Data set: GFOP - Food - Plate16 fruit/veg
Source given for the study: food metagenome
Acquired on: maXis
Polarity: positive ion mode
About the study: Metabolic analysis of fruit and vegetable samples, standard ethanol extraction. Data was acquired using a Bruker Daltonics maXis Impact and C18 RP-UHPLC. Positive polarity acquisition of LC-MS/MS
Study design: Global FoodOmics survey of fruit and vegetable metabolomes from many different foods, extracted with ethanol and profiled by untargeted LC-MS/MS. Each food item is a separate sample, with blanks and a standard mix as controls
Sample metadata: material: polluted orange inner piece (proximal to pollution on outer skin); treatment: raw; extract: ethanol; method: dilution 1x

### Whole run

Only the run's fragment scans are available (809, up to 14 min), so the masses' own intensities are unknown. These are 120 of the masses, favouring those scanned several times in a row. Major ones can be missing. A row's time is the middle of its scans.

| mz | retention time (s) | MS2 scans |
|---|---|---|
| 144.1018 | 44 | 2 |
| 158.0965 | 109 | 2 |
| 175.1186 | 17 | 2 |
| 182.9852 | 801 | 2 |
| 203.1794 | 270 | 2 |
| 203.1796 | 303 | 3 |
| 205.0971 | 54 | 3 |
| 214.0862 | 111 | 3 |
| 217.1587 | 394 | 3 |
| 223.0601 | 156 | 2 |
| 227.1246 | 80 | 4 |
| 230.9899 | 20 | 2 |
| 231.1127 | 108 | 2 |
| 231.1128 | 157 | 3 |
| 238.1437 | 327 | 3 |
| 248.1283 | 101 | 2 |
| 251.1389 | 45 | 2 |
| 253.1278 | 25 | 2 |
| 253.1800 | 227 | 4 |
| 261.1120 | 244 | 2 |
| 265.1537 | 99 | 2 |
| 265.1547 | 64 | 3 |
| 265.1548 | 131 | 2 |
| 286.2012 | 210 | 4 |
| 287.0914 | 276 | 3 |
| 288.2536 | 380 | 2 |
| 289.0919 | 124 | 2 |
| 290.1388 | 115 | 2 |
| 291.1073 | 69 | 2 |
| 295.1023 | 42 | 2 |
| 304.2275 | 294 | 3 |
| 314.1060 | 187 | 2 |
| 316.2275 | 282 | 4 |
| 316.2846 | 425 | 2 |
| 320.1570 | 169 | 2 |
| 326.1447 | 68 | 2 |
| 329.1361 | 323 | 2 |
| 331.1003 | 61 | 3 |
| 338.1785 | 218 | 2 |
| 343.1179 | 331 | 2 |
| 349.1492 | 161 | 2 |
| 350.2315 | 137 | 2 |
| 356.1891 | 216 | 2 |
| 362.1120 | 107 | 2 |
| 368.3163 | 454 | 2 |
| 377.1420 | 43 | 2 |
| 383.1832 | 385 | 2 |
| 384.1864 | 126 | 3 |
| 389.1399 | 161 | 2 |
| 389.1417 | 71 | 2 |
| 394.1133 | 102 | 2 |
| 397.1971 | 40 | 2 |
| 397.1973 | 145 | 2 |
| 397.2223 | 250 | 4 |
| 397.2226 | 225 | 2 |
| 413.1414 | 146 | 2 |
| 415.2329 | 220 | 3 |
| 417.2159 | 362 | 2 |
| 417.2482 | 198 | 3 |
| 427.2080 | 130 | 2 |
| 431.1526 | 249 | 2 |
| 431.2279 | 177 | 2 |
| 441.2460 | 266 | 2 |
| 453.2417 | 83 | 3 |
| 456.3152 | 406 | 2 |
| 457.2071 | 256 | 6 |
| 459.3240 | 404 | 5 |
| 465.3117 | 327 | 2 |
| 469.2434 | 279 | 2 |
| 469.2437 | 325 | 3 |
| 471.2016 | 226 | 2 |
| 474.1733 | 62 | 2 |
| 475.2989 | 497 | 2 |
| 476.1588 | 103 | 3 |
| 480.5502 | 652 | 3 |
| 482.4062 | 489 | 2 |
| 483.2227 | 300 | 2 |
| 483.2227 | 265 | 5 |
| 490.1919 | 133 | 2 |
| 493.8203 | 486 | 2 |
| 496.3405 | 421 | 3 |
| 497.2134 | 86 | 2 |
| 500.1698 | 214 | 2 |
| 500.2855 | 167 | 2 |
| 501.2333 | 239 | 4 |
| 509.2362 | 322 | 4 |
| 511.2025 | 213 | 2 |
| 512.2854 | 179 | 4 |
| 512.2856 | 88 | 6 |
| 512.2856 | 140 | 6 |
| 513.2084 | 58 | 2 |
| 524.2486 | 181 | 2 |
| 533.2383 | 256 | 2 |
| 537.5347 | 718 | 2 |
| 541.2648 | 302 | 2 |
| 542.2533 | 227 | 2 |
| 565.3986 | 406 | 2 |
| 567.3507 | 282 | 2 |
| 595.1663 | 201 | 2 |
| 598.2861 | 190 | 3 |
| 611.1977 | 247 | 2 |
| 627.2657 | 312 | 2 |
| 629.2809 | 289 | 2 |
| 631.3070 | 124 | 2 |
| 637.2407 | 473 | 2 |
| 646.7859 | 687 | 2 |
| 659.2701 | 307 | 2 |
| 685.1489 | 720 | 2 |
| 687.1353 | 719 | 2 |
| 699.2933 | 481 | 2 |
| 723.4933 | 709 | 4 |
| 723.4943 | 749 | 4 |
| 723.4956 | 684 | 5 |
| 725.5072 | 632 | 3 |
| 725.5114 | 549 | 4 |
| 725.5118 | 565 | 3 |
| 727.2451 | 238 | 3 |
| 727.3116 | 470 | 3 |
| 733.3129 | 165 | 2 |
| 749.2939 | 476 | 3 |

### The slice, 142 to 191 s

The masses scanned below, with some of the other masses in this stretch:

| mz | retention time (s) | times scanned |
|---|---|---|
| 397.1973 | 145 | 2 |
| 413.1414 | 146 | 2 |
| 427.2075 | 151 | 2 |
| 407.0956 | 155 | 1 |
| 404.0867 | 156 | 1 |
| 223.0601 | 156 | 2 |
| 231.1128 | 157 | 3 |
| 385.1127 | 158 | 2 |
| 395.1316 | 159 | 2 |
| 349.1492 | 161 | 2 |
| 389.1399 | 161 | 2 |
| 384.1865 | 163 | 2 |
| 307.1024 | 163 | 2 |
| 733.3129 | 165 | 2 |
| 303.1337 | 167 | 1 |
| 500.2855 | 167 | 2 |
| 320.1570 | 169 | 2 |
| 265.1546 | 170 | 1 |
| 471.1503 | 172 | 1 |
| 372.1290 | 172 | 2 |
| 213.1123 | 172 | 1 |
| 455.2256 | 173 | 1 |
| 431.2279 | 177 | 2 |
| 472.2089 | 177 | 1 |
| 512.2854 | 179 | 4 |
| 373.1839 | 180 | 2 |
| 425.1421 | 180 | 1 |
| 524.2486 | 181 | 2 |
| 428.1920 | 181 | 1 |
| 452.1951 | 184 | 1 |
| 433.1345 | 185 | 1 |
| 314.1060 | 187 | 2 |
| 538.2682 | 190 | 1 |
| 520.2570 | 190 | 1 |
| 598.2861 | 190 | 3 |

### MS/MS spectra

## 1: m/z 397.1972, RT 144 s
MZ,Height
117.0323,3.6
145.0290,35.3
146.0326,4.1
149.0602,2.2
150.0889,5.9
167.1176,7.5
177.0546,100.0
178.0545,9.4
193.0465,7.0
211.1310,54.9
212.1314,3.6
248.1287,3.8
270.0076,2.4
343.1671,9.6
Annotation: Likely formula C19H28N2O7 ([M+H]+, ion C19H29N2O7+).

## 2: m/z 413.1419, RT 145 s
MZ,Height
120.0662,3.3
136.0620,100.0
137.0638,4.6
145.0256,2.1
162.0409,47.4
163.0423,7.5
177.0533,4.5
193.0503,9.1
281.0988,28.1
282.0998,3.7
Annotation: Assigned ions: 281.0988 C10H13N6O4+, 162.0409 C6H4N5O+, 136.0620 C5H6N5+, 120.0662 C4H10NO3+. [M+H]+ of N6-Threonylcarbamoyladenosine (C15H20N6O8); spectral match. CC(O)C(NC(=O)Nc1ncnc2c1ncn2C1OC(CO)C(O)C1O)C(=O)O

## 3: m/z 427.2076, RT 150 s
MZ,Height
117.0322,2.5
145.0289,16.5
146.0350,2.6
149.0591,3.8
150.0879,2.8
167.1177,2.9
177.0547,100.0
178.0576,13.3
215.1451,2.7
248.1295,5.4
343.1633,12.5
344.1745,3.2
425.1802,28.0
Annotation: Likely formula C20H30N2O8 ([M+H]+, ion C20H31N2O8+).
Chance of each structure for C20H30N2O8 [M+H]+: COc1cc(C=CC(=O)NCCCCNCC(=O)C(O)C(O)C(O)CO)ccc1O (in silico), p=0.18; not listed, p=0.82

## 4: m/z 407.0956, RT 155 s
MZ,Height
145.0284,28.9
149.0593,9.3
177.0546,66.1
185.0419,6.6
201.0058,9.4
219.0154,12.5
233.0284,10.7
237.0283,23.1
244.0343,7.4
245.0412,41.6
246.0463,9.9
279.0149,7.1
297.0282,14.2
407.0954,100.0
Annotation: Likely formula C17H20O10 ([M+Na]+, ion C17H20NaO10+). Another ion of the same compound would help confirm this.

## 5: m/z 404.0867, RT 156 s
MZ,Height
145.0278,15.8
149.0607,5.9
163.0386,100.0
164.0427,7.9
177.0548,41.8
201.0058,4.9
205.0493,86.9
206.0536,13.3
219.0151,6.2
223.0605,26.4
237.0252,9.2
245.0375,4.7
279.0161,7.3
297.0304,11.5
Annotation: No confident match or formula.

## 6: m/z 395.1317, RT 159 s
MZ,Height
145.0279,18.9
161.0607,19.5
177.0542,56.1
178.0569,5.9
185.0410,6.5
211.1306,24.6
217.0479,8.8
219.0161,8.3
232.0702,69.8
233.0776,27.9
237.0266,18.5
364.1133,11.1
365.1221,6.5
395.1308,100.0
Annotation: Losses from the precursor: C6H10O5 to 233.0776. Likely Syringin, COc1cc(C=CCO)cc(OC)c1OC1OC(CO)C(O)C(O)C1O or a close isomer (C17H24O9, [M+Na]+). Likely class: Organooxygen compounds.

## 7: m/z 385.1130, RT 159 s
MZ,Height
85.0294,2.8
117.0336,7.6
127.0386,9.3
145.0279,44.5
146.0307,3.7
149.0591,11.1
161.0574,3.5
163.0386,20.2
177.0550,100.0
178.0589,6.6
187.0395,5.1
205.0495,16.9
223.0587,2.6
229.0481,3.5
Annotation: Comes out with scan 4, and the two masses fit one molecule, C17H20O10, as [M+Na]+ there and [M+H]+ here. That would make the ion C17H21O10+.
Chance of each structure for C17H20O10 [M+H]+: COC(=O)C=Cc1ccc(OC2OC(C(=O)O)C(O)C(O)C2O)c(OC)c1 (in silico), p=0.16; not listed, p=0.84

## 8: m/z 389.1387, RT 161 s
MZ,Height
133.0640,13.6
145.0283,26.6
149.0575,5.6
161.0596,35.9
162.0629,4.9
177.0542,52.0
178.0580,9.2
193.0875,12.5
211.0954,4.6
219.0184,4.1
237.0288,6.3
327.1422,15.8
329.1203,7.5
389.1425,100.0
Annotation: Not annotated.

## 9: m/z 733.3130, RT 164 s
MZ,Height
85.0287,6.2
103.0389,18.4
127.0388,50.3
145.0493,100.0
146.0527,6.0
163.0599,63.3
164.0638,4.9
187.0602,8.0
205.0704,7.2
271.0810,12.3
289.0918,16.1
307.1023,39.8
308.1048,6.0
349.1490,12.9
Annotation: Fragments: 307.1023 C12H19O9+, 163.0599 C6H11O5+, 145.0493 C6H9O4+, 127.0388 C6H7O3+. Best ion formula, uncertain: C30H53O20+.

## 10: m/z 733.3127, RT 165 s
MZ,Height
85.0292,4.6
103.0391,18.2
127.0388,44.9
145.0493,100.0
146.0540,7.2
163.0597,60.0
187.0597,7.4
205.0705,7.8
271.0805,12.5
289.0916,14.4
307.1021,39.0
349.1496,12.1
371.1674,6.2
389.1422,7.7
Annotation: Fragment formulas: 163.0597 C6H11O5+, 145.0493 C6H9O4+. Best ion formula, uncertain: C30H53O20+.

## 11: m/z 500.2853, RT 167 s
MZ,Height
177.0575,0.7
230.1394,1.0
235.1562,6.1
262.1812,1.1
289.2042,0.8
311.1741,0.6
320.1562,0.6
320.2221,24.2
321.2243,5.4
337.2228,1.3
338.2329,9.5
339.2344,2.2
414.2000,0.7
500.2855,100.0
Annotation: Losses from the precursor: C6H10O5 to 338.2329, C6H12O6 to 320.2221. Fragments: 338.2329 C19H32NO4+, 337.2228 C16H33O7+, 320.2221 C19H30NO3+. Best ion formula, uncertain: C25H42NO9+.

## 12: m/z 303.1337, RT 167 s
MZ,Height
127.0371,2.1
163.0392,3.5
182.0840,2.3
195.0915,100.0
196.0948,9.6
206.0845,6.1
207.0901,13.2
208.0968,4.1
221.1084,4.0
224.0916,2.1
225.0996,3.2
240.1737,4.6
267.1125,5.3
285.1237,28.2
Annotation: Losses from the precursor: H2O to 285.1237. Tentatively Aspergillspin B, OCC(O)C(O)CC(O)c1nccc2c1[nH]c1ccccc12 (C16H18N2O4, [M+H]+).
Chance of each structure for C16H18N2O4 [M+H]+: Aspergillspin B, OCC(O)C(O)CC(O)c1nccc2c1[nH]c1ccccc12, p=0.63; not listed, p=0.37

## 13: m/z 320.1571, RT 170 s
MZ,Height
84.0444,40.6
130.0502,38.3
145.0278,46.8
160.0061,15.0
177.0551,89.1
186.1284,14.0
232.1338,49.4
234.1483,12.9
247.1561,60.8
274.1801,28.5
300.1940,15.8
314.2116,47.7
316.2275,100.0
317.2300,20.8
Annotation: By mass alone: 130.0502 C5H8NO3+, 84.0444 C4H6NO+. Possible markers: 84.0444 (glutamate or glutamine fragment).

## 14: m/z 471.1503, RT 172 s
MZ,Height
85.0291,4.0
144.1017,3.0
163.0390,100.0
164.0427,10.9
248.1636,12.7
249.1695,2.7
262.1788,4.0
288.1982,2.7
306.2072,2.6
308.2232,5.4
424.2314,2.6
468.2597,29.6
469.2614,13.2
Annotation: Likely formula C21H26O12 ([M+H]+, ion C21H27O12+).

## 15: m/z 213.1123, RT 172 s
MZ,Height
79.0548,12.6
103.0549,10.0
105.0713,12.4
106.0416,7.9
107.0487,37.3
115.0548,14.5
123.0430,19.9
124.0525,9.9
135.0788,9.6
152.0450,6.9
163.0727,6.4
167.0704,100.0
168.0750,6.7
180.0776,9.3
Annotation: Likely formula C11H16O4 ([M+H]+, ion C11H17O4+).

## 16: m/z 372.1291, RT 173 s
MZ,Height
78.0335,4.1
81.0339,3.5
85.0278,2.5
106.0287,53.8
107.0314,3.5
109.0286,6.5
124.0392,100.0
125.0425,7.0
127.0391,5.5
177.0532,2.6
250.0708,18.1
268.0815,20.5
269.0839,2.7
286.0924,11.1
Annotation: Fragments: 268.0815 C12H14NO6+, 250.0708 C12H12NO5+, 124.0392 C6H6NO2+, 106.0287 C6H4NO+. Likely formula C16H21NO9 ([M+H]+, ion C16H22NO9+).
Chance of each structure for C16H21NO9 [M+H]+: CC(C)(OC1OC(COC(=O)c2cccnc2)C(O)C(O)C1O)C(=O)O (in silico), p=0.13; not listed, p=0.87

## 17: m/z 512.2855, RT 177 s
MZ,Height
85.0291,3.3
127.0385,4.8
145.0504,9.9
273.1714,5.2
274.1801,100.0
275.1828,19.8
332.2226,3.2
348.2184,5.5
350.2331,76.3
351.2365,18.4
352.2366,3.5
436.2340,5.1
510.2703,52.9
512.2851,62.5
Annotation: Losses from the precursor: C6H10O5 to 350.2331. Likely formula C26H41NO9 ([M+H]+, ion C26H42NO9+). A better scan would help confirm this.

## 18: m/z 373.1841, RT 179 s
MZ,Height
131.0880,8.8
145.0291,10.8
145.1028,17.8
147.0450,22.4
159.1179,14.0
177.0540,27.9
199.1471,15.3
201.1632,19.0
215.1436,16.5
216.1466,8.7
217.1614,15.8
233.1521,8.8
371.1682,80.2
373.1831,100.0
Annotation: No annotation.

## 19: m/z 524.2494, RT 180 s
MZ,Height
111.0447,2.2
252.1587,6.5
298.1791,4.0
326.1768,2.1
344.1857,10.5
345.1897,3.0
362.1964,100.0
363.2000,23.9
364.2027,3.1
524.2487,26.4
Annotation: Losses from the precursor: C6H10O5 to 362.1964, C6H12O6 to 344.1857. Likely formula C26H37NO10 ([M+H]+, ion C26H38NO10+).

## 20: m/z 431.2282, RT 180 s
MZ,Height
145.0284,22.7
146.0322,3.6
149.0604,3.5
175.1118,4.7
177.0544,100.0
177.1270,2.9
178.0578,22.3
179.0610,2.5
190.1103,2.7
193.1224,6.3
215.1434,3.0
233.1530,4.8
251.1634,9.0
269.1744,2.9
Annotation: Likely formula C21H34O9 ([M+H]+, ion C21H35O9+). A better scan would help confirm this.

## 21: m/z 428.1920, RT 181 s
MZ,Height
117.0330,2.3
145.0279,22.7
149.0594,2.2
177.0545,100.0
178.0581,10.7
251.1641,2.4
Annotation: Ion formula C20H30NO9+; adduct and structure open.

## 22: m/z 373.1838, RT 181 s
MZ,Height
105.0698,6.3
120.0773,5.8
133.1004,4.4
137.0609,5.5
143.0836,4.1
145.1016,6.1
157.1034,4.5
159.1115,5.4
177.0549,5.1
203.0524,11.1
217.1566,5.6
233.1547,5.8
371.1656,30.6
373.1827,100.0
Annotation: By mass alone: 105.0698 C8H9+.

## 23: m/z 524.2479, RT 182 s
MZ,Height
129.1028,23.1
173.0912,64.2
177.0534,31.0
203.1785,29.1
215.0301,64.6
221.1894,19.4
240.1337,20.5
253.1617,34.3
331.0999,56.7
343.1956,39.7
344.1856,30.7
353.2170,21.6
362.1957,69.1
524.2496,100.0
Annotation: Losses from the precursor: C6H10O5 to 362.1957. Ion formula C26H38NO10+; adduct and structure open. A better scan would help confirm this.

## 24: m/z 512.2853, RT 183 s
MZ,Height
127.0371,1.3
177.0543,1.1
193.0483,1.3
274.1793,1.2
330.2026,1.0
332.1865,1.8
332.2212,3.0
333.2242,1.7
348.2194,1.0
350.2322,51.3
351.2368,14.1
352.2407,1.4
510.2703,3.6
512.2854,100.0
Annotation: Losses from the precursor: C6H10O5 to 350.2322. Fragments: 350.2322 C20H32NO4+, 332.2212 C20H30NO3+. Likely formula C26H41NO9 ([M+H]+, ion C26H42NO9+).

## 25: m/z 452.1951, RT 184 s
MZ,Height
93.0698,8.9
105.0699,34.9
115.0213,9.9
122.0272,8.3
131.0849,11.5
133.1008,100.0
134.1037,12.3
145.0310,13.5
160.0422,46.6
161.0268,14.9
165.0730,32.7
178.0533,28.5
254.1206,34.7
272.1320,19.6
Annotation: Losses from the precursor: C6H12O6 to 272.1320. Best ion formula, uncertain: C19H34NO9S+.

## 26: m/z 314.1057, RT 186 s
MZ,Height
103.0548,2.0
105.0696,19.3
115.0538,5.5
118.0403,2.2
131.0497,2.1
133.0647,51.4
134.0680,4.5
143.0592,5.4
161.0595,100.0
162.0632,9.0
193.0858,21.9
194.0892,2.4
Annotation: Assigned product ions: 193.0858 C11H13O3+, 161.0595 C10H9O2+, 133.0647 C9H9O+. Ion formula C14H20NO5S+; adduct and structure open.

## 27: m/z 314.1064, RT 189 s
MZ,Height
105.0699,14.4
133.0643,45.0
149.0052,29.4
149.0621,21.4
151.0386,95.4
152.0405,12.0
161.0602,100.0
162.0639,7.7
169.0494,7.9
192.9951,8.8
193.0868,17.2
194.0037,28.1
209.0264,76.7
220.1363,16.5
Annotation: Ion formula C14H20NO5S+; adduct and structure open. A better scan would help confirm this.

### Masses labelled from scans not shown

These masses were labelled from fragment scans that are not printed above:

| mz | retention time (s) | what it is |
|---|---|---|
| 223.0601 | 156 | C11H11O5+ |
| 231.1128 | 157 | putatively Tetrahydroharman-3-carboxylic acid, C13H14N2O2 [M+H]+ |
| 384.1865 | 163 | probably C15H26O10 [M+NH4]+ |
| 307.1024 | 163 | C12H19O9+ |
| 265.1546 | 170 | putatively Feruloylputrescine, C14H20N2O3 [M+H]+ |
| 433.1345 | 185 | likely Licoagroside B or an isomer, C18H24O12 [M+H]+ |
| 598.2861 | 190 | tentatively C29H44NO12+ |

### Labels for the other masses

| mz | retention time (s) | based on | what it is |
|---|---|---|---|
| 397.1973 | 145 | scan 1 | probably C19H28N2O7 [M+H]+ |
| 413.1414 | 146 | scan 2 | putatively N6-Threonylcarbamoyladenosine, C15H20N6O8 [M+H]+ |
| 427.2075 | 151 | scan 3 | probably C20H30N2O8 [M+H]+ |
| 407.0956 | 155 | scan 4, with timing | probably [M+Na]+ of the molecule that gives 385.1127 (C17H20O10) |
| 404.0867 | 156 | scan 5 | not assigned |
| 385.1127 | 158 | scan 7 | probably C17H20O10 [M+H]+ |
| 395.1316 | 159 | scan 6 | likely Syringin or an isomer, C17H24O9 [M+Na]+ |
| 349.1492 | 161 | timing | probably [M+H-H2O]+ of the molecule that gives 384.1865 (C15H26O10) |
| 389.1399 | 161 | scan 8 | not assigned |
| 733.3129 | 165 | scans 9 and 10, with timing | probably [2M+H]+ of the molecule that gives 384.1865 (C15H26O10) |
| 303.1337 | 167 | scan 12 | tentatively Aspergillspin B, C16H18N2O4 [M+H]+ |
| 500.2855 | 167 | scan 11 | tentatively C25H42NO9+ |
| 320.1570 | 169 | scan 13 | not assigned |
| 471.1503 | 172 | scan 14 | probably C21H26O12 [M+H]+ |
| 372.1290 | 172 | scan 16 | probably C16H21NO9 [M+H]+ |
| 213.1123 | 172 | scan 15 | probably C11H16O4 [M+H]+ |
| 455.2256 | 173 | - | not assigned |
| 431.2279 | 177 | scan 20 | probably C21H34O9 [M+H]+ |
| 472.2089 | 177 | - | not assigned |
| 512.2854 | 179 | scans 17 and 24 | probably C26H41NO9 [M+H]+ |
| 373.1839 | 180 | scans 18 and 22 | not assigned |
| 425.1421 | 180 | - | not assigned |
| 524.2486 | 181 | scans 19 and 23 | probably C26H37NO10 [M+H]+ |
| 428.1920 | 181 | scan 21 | C20H30NO9+ |
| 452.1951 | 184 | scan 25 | tentatively C19H34NO9S+ |
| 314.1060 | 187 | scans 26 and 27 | C14H20NO5S+ |
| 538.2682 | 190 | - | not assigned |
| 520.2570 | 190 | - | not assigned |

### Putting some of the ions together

- At 158 s, 2 masses probably come from one molecule, C17H20O10: 385.1127 [M+H]+ and 407.0956 [M+Na]+.
- At 163 s, 3 masses probably come from one molecule, C15H26O10: 384.1865 [M+NH4]+, 349.1492 [M+H-H2O]+ and 733.3129 [2M+H]+.